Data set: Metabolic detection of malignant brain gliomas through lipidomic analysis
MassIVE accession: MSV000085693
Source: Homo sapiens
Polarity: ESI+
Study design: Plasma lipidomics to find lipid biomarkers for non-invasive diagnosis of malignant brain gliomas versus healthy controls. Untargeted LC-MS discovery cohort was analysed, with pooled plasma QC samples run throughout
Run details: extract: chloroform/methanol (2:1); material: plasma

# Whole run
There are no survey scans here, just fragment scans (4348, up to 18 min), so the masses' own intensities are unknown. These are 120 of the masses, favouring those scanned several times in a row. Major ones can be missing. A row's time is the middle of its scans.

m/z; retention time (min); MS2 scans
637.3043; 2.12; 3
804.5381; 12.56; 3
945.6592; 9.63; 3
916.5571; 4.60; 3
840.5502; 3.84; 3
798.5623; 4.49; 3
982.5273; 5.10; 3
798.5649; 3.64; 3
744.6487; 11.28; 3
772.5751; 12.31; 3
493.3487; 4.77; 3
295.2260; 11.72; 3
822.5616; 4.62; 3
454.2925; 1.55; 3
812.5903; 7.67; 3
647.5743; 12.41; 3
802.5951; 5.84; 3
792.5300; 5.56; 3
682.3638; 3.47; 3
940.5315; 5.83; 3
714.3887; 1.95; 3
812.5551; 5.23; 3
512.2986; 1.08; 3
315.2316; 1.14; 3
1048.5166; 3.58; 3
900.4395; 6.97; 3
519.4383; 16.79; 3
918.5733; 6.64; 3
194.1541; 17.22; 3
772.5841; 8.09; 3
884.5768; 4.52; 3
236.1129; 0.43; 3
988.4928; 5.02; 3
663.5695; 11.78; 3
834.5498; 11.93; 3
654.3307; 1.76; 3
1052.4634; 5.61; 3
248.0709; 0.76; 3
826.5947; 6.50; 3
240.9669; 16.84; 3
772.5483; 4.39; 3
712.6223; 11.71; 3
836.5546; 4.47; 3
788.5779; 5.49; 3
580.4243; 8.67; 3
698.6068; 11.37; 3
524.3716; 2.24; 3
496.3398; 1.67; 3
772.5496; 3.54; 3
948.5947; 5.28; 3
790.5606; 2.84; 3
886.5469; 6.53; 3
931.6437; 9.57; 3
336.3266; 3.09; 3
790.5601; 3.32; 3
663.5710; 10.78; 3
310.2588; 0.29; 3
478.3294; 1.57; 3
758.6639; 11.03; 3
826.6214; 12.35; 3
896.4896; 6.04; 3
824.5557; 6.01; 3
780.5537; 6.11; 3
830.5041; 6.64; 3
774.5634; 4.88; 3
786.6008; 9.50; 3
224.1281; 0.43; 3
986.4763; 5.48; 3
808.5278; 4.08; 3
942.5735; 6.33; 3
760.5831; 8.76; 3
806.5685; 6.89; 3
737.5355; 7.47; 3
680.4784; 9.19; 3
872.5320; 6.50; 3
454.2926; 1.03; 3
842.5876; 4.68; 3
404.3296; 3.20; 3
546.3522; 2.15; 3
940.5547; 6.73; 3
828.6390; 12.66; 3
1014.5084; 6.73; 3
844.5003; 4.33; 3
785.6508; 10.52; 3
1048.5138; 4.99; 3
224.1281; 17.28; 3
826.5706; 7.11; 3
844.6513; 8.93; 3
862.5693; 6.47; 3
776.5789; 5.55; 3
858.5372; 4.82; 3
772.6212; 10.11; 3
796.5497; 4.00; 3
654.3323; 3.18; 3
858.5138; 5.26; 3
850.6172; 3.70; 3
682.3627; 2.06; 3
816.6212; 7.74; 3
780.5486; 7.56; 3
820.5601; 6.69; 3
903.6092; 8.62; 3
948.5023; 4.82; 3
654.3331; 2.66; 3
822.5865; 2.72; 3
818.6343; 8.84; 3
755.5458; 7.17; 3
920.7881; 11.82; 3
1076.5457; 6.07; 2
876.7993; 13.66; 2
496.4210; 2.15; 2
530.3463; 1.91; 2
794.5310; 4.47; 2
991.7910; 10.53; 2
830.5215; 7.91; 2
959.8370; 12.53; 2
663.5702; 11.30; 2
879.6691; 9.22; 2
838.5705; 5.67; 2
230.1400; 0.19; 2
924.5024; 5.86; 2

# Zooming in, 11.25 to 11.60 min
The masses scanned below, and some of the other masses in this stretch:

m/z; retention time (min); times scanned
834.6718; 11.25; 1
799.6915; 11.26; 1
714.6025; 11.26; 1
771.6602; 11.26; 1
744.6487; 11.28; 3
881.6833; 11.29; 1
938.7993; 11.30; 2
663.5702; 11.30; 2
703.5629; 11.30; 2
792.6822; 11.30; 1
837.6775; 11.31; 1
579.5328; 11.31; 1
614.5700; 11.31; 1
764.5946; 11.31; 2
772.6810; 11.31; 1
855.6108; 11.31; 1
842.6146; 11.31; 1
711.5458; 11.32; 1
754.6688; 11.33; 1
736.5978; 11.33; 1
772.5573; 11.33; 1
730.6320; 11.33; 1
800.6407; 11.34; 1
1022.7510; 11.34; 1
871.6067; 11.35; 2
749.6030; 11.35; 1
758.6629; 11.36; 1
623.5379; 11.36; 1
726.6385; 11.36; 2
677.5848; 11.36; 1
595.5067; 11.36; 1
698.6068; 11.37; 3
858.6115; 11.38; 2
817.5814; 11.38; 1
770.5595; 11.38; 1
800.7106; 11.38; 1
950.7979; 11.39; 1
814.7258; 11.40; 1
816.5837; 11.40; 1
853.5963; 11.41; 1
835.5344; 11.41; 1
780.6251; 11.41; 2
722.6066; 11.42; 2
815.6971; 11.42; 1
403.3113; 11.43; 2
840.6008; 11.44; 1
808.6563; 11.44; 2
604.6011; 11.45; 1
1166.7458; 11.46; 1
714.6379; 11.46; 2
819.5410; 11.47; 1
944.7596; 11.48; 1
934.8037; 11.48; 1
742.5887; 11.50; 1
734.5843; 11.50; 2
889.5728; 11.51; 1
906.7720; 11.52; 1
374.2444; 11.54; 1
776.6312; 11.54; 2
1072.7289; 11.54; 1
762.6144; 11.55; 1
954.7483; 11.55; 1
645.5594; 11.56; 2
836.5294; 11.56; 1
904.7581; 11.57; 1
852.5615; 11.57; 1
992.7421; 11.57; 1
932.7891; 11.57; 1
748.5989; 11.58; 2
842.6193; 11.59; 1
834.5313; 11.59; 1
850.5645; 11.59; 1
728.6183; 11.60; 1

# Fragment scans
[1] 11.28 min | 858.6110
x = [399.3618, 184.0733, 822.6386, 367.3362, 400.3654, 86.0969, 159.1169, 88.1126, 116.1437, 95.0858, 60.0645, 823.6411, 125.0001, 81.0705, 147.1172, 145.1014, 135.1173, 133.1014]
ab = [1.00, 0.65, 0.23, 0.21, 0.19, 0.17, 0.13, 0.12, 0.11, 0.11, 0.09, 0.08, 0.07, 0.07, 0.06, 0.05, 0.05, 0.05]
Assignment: Ion formula probably C47H91KNNaO6P+. Another ion of the same compound would help confirm this.
Peak assignments: 159.1169: C12H15+; 147.1172: C11H15+; 145.1014: C11H13+; 135.1173: C10H15+; 133.1014: C10H13+; 116.1437: C7H18N+; 95.0858: C7H11+; 88.1126: C5H14N+; 86.0969: C5H12N+; 81.0705: C6H9+

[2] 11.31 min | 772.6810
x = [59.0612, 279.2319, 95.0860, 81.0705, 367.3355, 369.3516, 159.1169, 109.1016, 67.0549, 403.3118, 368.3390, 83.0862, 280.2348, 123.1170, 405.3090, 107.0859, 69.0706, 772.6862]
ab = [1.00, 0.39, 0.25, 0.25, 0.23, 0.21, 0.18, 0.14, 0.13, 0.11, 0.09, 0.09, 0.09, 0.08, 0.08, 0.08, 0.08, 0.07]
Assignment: Fragments with one fitting formula: 159.1169 C12H15+, 123.1170 C9H15+, 109.1016 C8H13+, 107.0859 C8H11+, 95.0860 C7H11+, 83.0862 C6H11+, 81.0705 C6H9+, 69.0706 C5H9+, 67.0549 C5H7+, 59.0612 C2H7N2+.

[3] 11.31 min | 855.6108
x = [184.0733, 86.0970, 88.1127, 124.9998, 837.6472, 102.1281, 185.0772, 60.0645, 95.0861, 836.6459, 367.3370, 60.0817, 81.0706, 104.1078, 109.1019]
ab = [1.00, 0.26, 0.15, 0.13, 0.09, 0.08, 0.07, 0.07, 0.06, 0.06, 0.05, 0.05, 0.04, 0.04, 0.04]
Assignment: Fragments with one fitting formula: 102.1281 C6H16N+, 95.0861 C7H11+, 88.1127 C5H14N+, 86.0970 C5H12N+, 60.0817 C3H10N+.

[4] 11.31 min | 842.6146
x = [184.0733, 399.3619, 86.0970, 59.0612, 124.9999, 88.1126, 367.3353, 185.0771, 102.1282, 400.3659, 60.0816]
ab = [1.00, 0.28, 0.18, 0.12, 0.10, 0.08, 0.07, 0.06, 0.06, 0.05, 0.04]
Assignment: Fragments with one fitting formula: 102.1282 C6H16N+, 88.1126 C5H14N+, 86.0970 C5H12N+, 59.0612 C2H7N2+.

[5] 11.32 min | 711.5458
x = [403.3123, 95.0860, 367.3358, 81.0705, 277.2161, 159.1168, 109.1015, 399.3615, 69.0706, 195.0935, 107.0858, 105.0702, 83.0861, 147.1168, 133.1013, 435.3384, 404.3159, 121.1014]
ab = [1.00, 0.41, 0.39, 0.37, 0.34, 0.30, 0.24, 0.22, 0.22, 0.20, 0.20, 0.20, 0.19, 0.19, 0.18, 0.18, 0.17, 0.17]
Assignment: Fragments with one fitting formula: 159.1168 C12H15+, 147.1168 C11H15+, 133.1013 C10H13+, 121.1014 C9H13+, 109.1015 C8H13+, 107.0858 C8H11+, 105.0702 C8H9+, 95.0860 C7H11+, 83.0861 C6H11+, 81.0705 C6H9+, 69.0706 C5H9+.

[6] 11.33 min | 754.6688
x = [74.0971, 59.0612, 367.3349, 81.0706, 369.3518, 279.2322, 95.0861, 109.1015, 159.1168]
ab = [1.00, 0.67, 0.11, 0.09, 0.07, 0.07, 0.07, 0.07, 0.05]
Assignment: Fragments with one fitting formula: 159.1168 C12H15+, 109.1015 C8H13+, 95.0861 C7H11+, 81.0706 C6H9+, 74.0971 C4H12N+, 59.0612 C2H7N2+.

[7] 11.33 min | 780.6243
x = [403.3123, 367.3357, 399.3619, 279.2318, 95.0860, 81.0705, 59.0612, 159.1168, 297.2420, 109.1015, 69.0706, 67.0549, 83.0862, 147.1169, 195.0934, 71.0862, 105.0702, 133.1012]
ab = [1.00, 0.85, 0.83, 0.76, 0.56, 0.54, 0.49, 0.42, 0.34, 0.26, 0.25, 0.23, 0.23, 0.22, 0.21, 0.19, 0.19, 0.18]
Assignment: Fragments with one fitting formula: 159.1168 C12H15+, 147.1169 C11H15+, 133.1012 C10H13+, 109.1015 C8H13+, 105.0702 C8H9+, 95.0860 C7H11+, 83.0862 C6H11+, 81.0705 C6H9+, 71.0862 C5H11+, 69.0706 C5H9+, 67.0549 C5H7+, 59.0612 C2H7N2+.

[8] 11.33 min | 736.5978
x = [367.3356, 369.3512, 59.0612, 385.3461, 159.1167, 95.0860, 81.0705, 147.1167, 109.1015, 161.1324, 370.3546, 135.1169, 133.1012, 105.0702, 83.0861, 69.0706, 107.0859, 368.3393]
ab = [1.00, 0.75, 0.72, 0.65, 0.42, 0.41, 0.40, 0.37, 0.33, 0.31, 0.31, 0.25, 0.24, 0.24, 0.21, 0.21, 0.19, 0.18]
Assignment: Fragments with one fitting formula: 161.1324 C12H17+, 159.1167 C12H15+, 147.1167 C11H15+, 135.1169 C10H15+, 133.1012 C10H13+, 109.1015 C8H13+, 107.0859 C8H11+, 105.0702 C8H9+, 95.0860 C7H11+, 83.0861 C6H11+, 81.0705 C6H9+, 69.0706 C5H9+, 59.0612 C2H7N2+.

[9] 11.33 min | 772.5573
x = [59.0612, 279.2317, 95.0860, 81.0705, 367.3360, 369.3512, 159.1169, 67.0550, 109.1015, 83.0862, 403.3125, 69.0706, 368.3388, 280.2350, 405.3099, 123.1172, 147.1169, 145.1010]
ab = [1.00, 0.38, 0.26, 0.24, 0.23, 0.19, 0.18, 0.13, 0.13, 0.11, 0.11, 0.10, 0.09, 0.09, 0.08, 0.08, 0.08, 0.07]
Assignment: Fragments with one fitting formula: 159.1169 C12H15+, 147.1169 C11H15+, 145.1010 C11H13+, 123.1172 C9H15+, 109.1015 C8H13+, 95.0860 C7H11+, 83.0862 C6H11+, 81.0705 C6H9+, 69.0706 C5H9+, 67.0550 C5H7+, 59.0612 C2H7N2+.

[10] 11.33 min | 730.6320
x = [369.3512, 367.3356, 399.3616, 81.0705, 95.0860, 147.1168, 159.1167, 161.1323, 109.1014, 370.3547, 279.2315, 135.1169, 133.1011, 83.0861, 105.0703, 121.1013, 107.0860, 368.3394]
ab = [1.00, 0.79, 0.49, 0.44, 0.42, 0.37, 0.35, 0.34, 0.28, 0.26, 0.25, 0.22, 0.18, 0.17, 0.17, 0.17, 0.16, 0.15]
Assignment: Likely formula C46H80O5 ([M+NH4]+, ion C46H84NO5+).
Peak assignments: 399.3616: C28H47O+; 369.3512: C27H45+; 367.3356: C27H43+; 279.2315: C18H31O2+; 161.1323: C12H17+; 159.1167: C12H15+; 147.1168: C11H15+; 135.1169: C10H15+; 133.1011: C10H13+; 121.1013: C9H13+; 109.1014: C8H13+; 107.0860: C8H11+; 105.0703: C8H9+; 95.0860: C7H11+; 83.0861: C6H11+; 81.0705: C6H9+

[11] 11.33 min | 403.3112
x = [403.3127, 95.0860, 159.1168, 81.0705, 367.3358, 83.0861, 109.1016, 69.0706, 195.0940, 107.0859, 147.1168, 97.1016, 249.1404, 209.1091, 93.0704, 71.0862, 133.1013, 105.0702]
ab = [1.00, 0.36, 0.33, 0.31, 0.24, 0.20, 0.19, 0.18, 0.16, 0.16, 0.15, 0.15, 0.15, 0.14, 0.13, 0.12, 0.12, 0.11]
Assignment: Losses from the precursor: HCl to 367.3358. Fragments with one fitting formula: 159.1168 C12H15+, 147.1168 C11H15+, 133.1013 C10H13+, 109.1016 C8H13+, 107.0859 C8H11+, 105.0702 C8H9+, 97.1016 C7H13+, 95.0860 C7H11+, 93.0704 C7H9+, 83.0861 C6H11+, 81.0705 C6H9+, 71.0862 C5H11+, 69.0706 C5H9+. Ranked ion formulas (unconfirmed): C28H39N2+, score 0.32; C27H44Cl+, score 0.09.

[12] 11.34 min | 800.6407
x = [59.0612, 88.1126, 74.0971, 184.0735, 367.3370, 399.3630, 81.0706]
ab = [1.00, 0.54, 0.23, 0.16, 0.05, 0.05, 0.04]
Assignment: Fragments with one fitting formula: 88.1126 C5H14N+, 74.0971 C4H12N+, 59.0612 C2H7N2+.

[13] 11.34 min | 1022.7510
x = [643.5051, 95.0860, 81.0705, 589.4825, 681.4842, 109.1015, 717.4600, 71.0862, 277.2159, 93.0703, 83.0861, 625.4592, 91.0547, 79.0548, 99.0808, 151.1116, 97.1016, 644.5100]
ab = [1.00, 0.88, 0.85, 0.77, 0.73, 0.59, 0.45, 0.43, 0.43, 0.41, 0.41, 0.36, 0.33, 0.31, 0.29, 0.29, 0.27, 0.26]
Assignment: Fragments with one fitting formula: 109.1015 C8H13+, 97.1016 C7H13+, 95.0860 C7H11+, 93.0703 C7H9+, 91.0547 C7H7+, 83.0861 C6H11+, 81.0705 C6H9+, 79.0548 C6H7+, 71.0862 C5H11+. Often a marker: 91.0547 (benzyl or tropylium); isomers are possible.

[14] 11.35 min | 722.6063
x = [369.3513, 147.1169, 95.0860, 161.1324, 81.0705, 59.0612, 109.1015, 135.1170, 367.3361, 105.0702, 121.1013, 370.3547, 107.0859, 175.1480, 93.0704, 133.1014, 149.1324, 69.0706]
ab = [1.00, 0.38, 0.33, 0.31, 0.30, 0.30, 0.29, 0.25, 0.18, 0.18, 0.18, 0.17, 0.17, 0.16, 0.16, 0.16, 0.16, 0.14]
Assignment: Likely the lipid CE 20:4;O2 (C47H76O4, [M+NH4]+).
Peak assignments: 369.3513: C27H45+; 367.3361: C27H43+; 175.1480: C13H19+; 161.1324: C12H17+; 149.1324: C11H17+; 147.1169: C11H15+; 135.1170: C10H15+; 133.1014: C10H13+; 121.1013: C9H13+; 109.1015: C8H13+; 107.0859: C8H11+; 105.0702: C8H9+; 95.0860: C7H11+; 93.0704: C7H9+; 81.0705: C6H9+; 69.0706: C5H9+

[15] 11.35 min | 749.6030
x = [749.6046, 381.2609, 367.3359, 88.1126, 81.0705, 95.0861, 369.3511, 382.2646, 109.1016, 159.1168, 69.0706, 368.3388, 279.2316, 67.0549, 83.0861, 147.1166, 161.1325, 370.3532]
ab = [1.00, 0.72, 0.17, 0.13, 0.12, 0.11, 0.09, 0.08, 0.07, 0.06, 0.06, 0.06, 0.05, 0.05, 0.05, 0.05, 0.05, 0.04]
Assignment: Ion formula probably C47H82NaO5+. Another ion of the same compound would help confirm this.
Peak assignments: 749.6046: C47H82NaO5+ precursor; 161.1325: C12H17+; 159.1168: C12H15+; 147.1166: C11H15+; 109.1016: C8H13+; 95.0861: C7H11+; 83.0861: C6H11+; 81.0705: C6H9+; 69.0706: C5H9+; 67.0549: C5H7+

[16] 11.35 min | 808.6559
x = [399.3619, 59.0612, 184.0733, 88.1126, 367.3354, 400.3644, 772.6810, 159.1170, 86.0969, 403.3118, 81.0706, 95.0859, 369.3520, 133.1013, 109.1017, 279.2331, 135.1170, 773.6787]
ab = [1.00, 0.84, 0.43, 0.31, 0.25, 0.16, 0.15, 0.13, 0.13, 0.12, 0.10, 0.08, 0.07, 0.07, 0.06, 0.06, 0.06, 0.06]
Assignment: Losses from the precursor: HCl to 772.6810. Fragments with one fitting formula: 159.1170 C12H15+, 135.1170 C10H15+, 133.1013 C10H13+, 109.1017 C8H13+, 95.0859 C7H11+, 88.1126 C5H14N+, 86.0969 C5H12N+, 81.0706 C6H9+, 59.0612 C2H7N2+.

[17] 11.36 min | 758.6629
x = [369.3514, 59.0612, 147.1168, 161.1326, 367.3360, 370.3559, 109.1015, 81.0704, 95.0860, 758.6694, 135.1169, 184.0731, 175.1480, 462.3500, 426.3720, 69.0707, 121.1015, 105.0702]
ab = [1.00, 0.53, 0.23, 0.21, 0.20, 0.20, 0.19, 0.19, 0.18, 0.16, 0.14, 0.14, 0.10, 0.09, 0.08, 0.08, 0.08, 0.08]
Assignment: Fragments with one fitting formula: 161.1326 C12H17+, 147.1168 C11H15+, 135.1169 C10H15+, 121.1015 C9H13+, 109.1015 C8H13+, 105.0702 C8H9+, 95.0860 C7H11+, 81.0704 C6H9+, 69.0707 C5H9+, 59.0612 C2H7N2+.

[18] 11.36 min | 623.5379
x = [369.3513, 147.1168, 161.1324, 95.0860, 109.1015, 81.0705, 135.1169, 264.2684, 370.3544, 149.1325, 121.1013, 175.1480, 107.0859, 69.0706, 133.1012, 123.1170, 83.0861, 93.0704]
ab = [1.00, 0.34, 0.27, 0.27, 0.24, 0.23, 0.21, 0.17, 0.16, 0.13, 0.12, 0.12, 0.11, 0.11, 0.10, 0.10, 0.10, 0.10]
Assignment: A weak lead: CE 15:2;O, C42H70O3, [M+H]+.
Peak assignments: 369.3513: C27H45+; 175.1480: C13H19+; 161.1324: C12H17+; 149.1325: C11H17+; 147.1168: C11H15+; 135.1169: C10H15+; 133.1012: C10H13+; 123.1170: C9H15+; 121.1013: C9H13+; 109.1015: C8H13+; 107.0859: C8H11+; 95.0860: C7H11+; 93.0704: C7H9+; 83.0861: C6H11+; 81.0705: C6H9+; 69.0706: C5H9+

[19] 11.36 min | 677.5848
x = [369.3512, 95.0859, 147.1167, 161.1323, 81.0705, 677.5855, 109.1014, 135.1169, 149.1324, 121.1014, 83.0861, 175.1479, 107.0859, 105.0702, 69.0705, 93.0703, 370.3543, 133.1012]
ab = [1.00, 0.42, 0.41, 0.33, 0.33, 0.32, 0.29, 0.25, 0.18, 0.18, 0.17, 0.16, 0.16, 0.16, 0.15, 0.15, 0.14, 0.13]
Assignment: Elutes with scan 10, and together they fit one molecule, C46H80O5, as [M+NH4]+ there and [M+H-2H2O]+ here. That would make the ion C46H77O3+.
Peak assignments: 677.5855: C46H77O3+ precursor; 369.3512: C27H45+; 175.1479: C13H19+; 161.1323: C12H17+; 149.1324: C11H17+; 147.1167: C11H15+; 135.1169: C10H15+; 133.1012: C10H13+; 121.1014: C9H13+; 109.1014: C8H13+; 107.0859: C8H11+; 105.0702: C8H9+; 95.0859: C7H11+; 93.0703: C7H9+; 83.0861: C6H11+; 81.0705: C6H9+; 69.0705: C5H9+
Ranked candidates for C46H76O3 [M+H]+: CCCCCCc1oc(CCCCCCC(=O)OC2CCC3(C)C(=CCC4C3CCC3(C)C(C(C)CCCC(C)C)CCC43)C2)c(C)c1C, p=11%; CCCCc1oc(CCCCCCCCC(=O)OC2CCC3(C)C(=CCC4C3CCC3(C)C(C(C)CCCC(C)C)CCC43)C2)c(C)c1C, p=5%; something else, p=84%

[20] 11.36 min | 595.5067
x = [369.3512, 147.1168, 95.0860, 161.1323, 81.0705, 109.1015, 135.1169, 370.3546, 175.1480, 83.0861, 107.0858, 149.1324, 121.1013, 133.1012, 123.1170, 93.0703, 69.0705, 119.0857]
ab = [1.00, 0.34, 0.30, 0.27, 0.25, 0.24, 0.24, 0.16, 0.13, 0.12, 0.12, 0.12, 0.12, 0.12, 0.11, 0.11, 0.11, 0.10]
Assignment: Ranked ion formulas (unconfirmed): C40H67O3+, score 0.60; C35H67N2O5+, score 0.17. The first would be C40H66O3 as [M+H]+. Assuming C40H67O3+: assigned product ions: 369.3512 C27H45+, 175.1480 C13H19+, 161.1323 C12H17+, 149.1324 C11H17+, 147.1168 C11H15+, 135.1169 C10H15+, 133.1012 C10H13+, 123.1170 C9H15+, 121.1013 C9H13+, 119.0857 C9H11+, 109.1015 C8H13+, 107.0858 C8H11+, 95.0860 C7H11+, 93.0703 C7H9+, 83.0861 C6H11+, 81.0705 C6H9+, 69.0705 C5H9+.

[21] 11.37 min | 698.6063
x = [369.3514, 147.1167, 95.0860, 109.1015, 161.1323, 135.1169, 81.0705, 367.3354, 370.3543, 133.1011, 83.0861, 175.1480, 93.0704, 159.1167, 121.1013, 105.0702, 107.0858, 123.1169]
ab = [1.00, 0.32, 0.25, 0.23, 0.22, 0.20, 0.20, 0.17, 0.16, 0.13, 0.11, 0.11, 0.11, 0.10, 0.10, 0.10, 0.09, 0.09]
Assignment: Likely formula C45H76O4 ([M+NH4]+, ion C45H80NO4+). Likely class: Steroids and steroid derivatives.
Peak assignments: 369.3514: C27H45+; 367.3354: C27H43+; 175.1480: C13H19+; 161.1323: C12H17+; 159.1167: C12H15+; 147.1167: C11H15+; 135.1169: C10H15+; 133.1011: C10H13+; 123.1169: C9H15+; 121.1013: C9H13+; 109.1015: C8H13+; 107.0858: C8H11+; 105.0702: C8H9+; 95.0860: C7H11+; 93.0704: C7H9+; 83.0861: C6H11+; 81.0705: C6H9+

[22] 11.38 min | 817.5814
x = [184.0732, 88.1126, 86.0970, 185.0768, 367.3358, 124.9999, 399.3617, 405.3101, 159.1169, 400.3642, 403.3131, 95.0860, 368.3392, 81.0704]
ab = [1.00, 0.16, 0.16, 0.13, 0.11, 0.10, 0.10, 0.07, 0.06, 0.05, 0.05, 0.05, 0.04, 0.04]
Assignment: Fragments with one fitting formula: 159.1169 C12H15+, 95.0860 C7H11+, 88.1126 C5H14N+, 86.0970 C5H12N+.

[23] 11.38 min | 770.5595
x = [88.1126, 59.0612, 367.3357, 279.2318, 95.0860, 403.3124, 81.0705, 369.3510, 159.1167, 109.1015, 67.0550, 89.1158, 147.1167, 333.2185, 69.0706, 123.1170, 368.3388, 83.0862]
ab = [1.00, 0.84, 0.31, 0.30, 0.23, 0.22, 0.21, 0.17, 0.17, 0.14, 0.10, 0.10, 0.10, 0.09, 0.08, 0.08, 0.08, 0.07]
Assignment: Fragments with one fitting formula: 159.1167 C12H15+, 147.1167 C11H15+, 123.1170 C9H15+, 109.1015 C8H13+, 95.0860 C7H11+, 88.1126 C5H14N+, 83.0862 C6H11+, 81.0705 C6H9+, 69.0706 C5H9+, 67.0550 C5H7+, 59.0612 C2H7N2+.

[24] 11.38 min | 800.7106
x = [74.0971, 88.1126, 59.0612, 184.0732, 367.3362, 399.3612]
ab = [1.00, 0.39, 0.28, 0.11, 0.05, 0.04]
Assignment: Fragments with one fitting formula: 88.1126 C5H14N+, 74.0971 C4H12N+, 59.0612 C2H7N2+.

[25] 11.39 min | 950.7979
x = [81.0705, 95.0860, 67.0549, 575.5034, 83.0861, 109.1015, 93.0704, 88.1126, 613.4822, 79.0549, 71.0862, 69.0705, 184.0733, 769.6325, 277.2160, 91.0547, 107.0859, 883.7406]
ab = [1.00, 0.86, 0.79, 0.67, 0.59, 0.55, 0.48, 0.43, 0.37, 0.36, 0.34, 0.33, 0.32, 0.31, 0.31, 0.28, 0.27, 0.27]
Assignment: Fragments with one fitting formula: 109.1015 C8H13+, 107.0859 C8H11+, 95.0860 C7H11+, 93.0704 C7H9+, 91.0547 C7H7+, 88.1126 C5H14N+, 83.0861 C6H11+, 81.0705 C6H9+, 79.0549 C6H7+, 71.0862 C5H11+, 69.0705 C5H9+, 67.0549 C5H7+. Often a marker: 91.0547 (benzyl or tropylium); isomers are possible.

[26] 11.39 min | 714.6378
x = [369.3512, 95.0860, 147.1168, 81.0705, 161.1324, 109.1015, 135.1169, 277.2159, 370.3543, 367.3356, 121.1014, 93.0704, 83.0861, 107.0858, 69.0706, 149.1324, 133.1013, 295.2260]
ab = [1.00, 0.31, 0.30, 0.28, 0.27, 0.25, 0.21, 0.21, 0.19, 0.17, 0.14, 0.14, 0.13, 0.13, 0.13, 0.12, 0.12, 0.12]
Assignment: Ion formula probably C46H84NO4+.
Peak assignments: 369.3512: C27H45+; 367.3356: C27H43+; 295.2260: C18H31O3+; 277.2159: C18H29O2+; 161.1324: C12H17+; 149.1324: C11H17+; 147.1168: C11H15+; 135.1169: C10H15+; 133.1013: C10H13+; 121.1014: C9H13+; 109.1015: C8H13+; 107.0858: C8H11+; 95.0860: C7H11+; 93.0704: C7H9+; 83.0861: C6H11+; 81.0705: C6H9+; 69.0706: C5H9+

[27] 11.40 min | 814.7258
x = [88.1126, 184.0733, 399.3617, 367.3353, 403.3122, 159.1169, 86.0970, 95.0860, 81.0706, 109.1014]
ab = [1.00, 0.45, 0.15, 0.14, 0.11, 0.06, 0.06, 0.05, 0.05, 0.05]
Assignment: Fragments with one fitting formula: 159.1169 C12H15+, 95.0860 C7H11+, 88.1126 C5H14N+, 86.0970 C5H12N+.

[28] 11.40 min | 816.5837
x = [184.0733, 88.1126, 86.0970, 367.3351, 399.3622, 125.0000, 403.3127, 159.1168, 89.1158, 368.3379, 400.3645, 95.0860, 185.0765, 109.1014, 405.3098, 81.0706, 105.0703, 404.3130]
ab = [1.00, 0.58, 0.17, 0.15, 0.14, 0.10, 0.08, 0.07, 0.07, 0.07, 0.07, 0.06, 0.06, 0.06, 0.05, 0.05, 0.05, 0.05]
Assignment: Fragments with one fitting formula: 159.1168 C12H15+, 109.1014 C8H13+, 95.0860 C7H11+, 88.1126 C5H14N+, 86.0970 C5H12N+, 81.0706 C6H9+.

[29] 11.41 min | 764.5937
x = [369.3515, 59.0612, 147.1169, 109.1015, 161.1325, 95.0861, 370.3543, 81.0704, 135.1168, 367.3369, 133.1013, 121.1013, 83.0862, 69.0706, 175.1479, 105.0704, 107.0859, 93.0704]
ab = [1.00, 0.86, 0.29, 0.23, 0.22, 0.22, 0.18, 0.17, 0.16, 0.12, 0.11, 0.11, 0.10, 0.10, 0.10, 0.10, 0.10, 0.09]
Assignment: Ion formula probably C47H83KNO4+. Another ion of the same compound would help confirm this.
Peak assignments: 369.3515: C27H45+; 367.3369: C27H43+; 175.1479: C13H19+; 161.1325: C12H17+; 147.1169: C11H15+; 135.1168: C10H15+; 133.1013: C10H13+; 121.1013: C9H13+; 109.1015: C8H13+; 107.0859: C8H11+; 105.0704: C8H9+; 95.0861: C7H11+; 93.0704: C7H9+; 83.0862: C6H11+; 81.0704: C6H9+; 69.0706: C5H9+

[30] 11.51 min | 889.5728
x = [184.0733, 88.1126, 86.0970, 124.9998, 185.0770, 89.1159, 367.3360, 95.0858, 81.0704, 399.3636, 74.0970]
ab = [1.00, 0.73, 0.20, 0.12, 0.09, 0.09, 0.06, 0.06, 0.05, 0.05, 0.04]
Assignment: Fragments with one fitting formula: 95.0858 C7H11+, 88.1126 C5H14N+, 86.0970 C5H12N+, 81.0704 C6H9+.

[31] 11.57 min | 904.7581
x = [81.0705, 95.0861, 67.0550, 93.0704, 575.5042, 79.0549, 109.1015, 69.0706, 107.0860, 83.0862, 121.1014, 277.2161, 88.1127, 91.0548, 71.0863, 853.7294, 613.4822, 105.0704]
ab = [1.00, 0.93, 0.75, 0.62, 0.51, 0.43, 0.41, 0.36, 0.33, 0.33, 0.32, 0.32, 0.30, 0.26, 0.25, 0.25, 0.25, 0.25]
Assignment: Composition C55H102NO8+; not identified further.
Peak assignments: 575.5042: C37H67O4+; 277.2161: C18H29O2+; 121.1014: C9H13+; 109.1015: C8H13+; 107.0860: C8H11+; 105.0704: C8H9+; 95.0861: C7H11+; 93.0704: C7H9+; 91.0548: C7H7+; 83.0862: C6H11+; 81.0705: C6H9+; 79.0549: C6H7+; 71.0863: C5H11+; 69.0706: C5H9+; 67.0550: C5H7+

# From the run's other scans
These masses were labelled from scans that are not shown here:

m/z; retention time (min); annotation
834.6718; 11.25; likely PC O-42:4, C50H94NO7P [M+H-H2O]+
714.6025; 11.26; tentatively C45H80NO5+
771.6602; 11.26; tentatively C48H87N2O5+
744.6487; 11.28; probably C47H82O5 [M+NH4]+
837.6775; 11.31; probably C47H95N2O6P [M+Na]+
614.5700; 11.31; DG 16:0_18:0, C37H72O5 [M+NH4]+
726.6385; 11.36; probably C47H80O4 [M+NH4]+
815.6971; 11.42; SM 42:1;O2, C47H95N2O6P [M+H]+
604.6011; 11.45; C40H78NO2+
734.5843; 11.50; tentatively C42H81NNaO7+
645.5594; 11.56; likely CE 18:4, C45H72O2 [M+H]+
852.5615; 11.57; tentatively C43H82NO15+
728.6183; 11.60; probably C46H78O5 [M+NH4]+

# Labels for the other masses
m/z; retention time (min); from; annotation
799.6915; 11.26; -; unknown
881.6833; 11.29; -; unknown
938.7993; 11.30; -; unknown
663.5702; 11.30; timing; probably [M+H-H2O]+ of the molecule that gives 698.6068 (C45H76O4)
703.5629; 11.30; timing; probably [M+Na]+ of the molecule that gives 698.6068 (C45H76O4)
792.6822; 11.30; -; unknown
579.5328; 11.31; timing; probably [M+H-H2O]+ of the molecule that gives 614.5700 (DG 16:0_18:0)
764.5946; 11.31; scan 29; tentatively C47H83KNO4+
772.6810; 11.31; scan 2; unknown
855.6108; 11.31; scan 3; unknown
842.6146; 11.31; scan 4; unknown
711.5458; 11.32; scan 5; unknown
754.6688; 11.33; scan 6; unknown
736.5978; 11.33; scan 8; unknown
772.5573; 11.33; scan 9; unknown
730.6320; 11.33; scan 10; probably C46H80O5 [M+NH4]+
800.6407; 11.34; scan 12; unknown
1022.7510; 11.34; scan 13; unknown
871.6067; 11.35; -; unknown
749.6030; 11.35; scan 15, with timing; probably [M+Na]+ of the molecule that gives 744.6487 (C47H82O5)
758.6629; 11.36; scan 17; unknown
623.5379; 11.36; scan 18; tentatively CE 15:2;O, C42H70O3 [M+H]+
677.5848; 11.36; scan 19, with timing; probably [M+H-2H2O]+ of the molecule that gives 730.6320 (C46H80O5)
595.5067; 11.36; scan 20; unknown
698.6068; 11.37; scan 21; probably C45H76O4 [M+NH4]+
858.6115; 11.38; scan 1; tentatively C47H91KNNaO6P+
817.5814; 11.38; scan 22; unknown
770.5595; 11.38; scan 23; unknown
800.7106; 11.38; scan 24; unknown
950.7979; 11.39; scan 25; unknown
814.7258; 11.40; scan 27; unknown
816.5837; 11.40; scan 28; unknown
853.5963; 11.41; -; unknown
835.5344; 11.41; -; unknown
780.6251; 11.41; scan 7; unknown
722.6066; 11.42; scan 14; likely CE 20:4;O2, C47H76O4 [M+NH4]+
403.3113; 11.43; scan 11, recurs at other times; unknown (perhaps background, or a peak's tail)
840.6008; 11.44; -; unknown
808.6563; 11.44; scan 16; unknown
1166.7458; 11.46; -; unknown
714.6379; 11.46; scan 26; tentatively C46H84NO4+
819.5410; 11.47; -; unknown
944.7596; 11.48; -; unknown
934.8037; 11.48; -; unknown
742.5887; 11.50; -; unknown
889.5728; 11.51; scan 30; unknown
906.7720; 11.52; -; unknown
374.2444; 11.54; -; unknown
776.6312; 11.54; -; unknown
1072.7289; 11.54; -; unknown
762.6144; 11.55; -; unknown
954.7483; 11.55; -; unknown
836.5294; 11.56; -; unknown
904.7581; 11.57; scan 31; C55H102NO8+
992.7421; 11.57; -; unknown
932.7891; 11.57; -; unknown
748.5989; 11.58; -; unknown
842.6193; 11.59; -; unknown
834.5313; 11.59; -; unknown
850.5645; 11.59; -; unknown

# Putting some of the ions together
- At 11.28 min, 2 masses probably come from one molecule, C47H82O5: 744.6487 [M+NH4]+ and 749.6030 [M+Na]+.
- At 11.31 min, 2 masses probably come from one molecule, DG 16:0_18:0 (C37H72O5): 614.5700 [M+NH4]+ and 579.5328 [M+H-H2O]+.
- At 11.33 min, 2 masses probably come from one molecule, C46H80O5: 730.6320 [M+NH4]+ and 677.5848 [M+H-2H2O]+.
- At 11.37 min, 3 masses probably come from one molecule, C45H76O4: 698.6068 [M+NH4]+, 703.5629 [M+Na]+ and 663.5702 [M+H-H2O]+.